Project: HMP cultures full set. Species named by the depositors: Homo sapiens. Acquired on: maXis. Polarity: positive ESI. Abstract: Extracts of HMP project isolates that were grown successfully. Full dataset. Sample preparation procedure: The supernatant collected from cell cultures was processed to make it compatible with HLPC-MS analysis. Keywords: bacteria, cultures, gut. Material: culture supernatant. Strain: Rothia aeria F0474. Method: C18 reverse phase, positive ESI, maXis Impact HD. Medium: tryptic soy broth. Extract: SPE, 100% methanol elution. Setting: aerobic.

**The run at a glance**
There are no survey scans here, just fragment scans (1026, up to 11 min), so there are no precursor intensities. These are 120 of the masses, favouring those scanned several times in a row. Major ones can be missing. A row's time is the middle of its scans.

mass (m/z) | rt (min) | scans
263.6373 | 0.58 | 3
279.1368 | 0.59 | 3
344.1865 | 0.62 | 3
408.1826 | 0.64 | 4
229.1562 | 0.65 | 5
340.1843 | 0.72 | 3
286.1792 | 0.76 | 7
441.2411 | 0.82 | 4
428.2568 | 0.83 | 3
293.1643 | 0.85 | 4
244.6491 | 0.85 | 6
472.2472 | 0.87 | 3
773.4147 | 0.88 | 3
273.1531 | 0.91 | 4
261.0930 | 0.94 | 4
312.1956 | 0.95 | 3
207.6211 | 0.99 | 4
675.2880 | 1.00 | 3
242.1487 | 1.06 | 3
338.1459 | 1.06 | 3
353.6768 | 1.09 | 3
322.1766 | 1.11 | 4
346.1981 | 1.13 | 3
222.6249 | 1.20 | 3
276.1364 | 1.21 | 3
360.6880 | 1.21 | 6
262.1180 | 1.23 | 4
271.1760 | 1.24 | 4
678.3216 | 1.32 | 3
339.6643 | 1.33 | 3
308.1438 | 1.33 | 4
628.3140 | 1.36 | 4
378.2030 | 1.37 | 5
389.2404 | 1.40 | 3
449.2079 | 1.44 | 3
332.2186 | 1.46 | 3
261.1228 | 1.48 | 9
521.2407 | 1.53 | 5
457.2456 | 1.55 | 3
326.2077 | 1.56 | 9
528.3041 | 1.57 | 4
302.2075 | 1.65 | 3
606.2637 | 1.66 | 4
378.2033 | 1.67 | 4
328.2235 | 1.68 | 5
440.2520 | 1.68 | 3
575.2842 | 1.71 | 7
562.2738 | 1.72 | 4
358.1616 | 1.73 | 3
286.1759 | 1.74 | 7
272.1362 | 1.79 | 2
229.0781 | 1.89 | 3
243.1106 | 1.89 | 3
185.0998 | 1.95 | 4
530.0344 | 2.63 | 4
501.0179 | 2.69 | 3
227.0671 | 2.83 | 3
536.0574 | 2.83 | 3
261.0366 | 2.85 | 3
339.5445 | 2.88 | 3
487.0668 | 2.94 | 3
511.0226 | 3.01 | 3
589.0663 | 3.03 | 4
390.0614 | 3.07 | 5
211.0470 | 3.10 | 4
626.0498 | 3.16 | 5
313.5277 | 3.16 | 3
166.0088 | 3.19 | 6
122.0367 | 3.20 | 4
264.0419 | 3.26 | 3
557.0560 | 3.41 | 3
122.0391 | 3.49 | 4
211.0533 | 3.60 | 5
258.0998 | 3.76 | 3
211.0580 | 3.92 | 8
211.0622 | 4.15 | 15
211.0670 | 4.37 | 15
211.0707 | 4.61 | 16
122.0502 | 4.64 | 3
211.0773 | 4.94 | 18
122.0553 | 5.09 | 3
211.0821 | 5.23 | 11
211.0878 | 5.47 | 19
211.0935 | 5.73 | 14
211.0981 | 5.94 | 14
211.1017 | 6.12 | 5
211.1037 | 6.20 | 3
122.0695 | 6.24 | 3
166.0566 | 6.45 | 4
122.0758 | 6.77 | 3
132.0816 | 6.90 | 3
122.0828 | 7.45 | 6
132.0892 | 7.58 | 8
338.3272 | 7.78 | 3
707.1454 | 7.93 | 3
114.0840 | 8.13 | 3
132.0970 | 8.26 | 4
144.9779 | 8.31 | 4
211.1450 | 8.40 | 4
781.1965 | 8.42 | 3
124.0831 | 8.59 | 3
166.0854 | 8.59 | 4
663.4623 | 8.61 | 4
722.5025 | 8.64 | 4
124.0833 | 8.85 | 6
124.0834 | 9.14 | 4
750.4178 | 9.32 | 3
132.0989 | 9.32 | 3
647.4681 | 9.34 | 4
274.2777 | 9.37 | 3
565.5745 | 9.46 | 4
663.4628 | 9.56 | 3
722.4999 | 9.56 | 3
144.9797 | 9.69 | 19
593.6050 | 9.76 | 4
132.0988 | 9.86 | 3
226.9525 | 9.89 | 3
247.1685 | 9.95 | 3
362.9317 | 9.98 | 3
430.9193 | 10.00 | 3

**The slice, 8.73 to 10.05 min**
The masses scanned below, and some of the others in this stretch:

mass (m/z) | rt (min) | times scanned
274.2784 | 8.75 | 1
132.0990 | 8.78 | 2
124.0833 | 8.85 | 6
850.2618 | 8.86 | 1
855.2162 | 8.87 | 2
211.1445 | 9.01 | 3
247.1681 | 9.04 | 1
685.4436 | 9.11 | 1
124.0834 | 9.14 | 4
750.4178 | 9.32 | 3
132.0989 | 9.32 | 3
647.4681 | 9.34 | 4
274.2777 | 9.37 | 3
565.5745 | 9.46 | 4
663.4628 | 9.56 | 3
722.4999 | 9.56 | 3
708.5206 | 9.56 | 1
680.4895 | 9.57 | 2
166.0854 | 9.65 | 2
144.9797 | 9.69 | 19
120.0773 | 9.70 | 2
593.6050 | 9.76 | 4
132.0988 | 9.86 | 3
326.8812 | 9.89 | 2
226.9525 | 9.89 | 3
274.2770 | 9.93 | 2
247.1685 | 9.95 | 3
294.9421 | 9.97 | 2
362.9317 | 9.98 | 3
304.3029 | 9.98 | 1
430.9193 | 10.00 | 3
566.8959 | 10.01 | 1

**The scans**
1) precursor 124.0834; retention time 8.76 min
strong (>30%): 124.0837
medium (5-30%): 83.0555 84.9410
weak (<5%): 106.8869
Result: Tentative composition C4H11N3Na+. A better scan would help confirm this.

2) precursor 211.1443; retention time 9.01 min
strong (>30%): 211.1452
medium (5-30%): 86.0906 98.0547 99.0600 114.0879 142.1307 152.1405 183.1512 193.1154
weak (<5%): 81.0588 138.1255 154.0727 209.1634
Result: Tentative composition C11H19N2O2+.

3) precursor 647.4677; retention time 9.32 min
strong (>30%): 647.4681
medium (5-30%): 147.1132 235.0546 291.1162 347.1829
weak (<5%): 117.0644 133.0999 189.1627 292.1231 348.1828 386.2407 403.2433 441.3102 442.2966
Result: Small ions: 117.0644 C4H9N2O2+. No formula scored well. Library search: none.

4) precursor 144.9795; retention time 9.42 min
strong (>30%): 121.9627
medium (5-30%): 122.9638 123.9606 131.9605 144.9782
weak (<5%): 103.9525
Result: Likely inorganic or metal-containing ion. Confidence 0.80.

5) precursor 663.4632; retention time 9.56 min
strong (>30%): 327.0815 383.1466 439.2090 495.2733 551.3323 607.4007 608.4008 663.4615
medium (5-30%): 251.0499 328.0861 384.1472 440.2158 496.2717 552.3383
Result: Mass differences fit C4H8 to 607.4007. Ranked ion formulas (unconfirmed): C42H63O6+, score 0.17. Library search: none.

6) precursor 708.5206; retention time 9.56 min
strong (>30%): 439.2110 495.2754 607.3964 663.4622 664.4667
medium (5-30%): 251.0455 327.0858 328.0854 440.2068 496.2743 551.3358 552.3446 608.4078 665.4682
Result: Mass differences fit C2H7N to 663.4622. Ranked ion formulas (unconfirmed): C44H70NO6+, score 0.23. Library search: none.

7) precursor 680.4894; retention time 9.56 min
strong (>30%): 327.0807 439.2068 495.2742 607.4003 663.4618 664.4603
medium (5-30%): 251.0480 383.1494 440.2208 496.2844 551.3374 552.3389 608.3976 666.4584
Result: Mass differences fit NH3 to 663.4618. Ranked ion formulas (unconfirmed): C42H66NO6+, score 0.43. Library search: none.

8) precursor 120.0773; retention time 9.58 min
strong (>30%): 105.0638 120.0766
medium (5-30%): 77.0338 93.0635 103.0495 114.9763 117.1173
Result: Mass differences fit NH3 to 103.0495. Small ions: 103.0495 C3H7N2O2+. No formula scored well. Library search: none.

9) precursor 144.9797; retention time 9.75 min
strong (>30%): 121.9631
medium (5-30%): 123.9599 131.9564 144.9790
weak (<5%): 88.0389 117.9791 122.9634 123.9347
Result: Likely inorganic or metal-containing ion. Confidence 0.80.

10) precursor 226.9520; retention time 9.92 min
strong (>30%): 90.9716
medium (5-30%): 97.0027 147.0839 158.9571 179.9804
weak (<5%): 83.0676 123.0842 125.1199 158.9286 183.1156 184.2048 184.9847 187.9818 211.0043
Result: Likely salt cluster ion. A better scan would help confirm this. Confidence 0.95.

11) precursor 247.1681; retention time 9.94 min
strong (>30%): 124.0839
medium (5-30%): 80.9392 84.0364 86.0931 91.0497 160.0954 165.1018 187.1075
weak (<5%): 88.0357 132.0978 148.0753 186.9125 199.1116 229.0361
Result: Tentative composition C12H19N6+. A better scan would help confirm this. Much of the strong signal is not assigned to this ion.

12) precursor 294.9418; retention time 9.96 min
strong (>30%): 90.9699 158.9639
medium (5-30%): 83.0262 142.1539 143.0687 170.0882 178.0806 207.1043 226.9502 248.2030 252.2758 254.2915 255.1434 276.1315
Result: Likely salt cluster ion. A better scan would help confirm this. Confidence 0.75.

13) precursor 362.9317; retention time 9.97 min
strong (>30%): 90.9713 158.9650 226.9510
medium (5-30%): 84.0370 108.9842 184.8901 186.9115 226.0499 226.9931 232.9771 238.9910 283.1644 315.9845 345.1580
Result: Likely inorganic or metal-containing ion. A better scan would help confirm this. Confidence 0.75.

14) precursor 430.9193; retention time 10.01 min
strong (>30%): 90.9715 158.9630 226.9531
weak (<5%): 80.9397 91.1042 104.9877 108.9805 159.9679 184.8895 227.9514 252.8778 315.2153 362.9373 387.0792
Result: Likely inorganic or metal-containing ion. Confidence 0.80.

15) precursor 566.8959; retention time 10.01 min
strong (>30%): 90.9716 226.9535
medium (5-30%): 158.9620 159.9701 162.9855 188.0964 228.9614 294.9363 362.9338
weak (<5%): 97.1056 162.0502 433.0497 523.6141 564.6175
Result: Likely inorganic or metal-containing ion. A better scan would help confirm this. Confidence 0.76.

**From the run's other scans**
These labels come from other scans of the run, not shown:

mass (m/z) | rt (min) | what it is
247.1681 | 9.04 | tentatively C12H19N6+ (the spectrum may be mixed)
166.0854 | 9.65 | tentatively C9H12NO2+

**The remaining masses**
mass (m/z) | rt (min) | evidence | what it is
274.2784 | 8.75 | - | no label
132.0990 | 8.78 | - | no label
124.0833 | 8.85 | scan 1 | tentatively C4H11N3Na+
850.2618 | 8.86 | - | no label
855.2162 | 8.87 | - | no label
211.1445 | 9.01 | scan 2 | tentatively C11H19N2O2+
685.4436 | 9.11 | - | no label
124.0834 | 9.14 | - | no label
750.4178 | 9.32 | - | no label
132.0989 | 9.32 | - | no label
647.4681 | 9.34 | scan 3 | no label
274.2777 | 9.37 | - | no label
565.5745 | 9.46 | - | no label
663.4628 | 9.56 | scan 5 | no label
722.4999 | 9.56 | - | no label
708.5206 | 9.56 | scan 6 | no label
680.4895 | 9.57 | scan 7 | no label
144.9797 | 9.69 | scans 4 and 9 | probably an inorganic or metal-containing ion
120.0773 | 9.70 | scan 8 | no label
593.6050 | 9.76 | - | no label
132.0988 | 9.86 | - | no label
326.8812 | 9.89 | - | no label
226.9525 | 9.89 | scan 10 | probably a salt cluster ion
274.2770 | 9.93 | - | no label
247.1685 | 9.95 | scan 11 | tentatively C12H19N6+ (the spectrum may be mixed)
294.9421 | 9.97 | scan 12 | probably a salt cluster ion
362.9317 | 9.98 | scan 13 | probably an inorganic or metal-containing ion
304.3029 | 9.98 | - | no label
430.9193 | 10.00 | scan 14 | probably an inorganic or metal-containing ion
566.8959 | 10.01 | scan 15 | probably an inorganic or metal-containing ion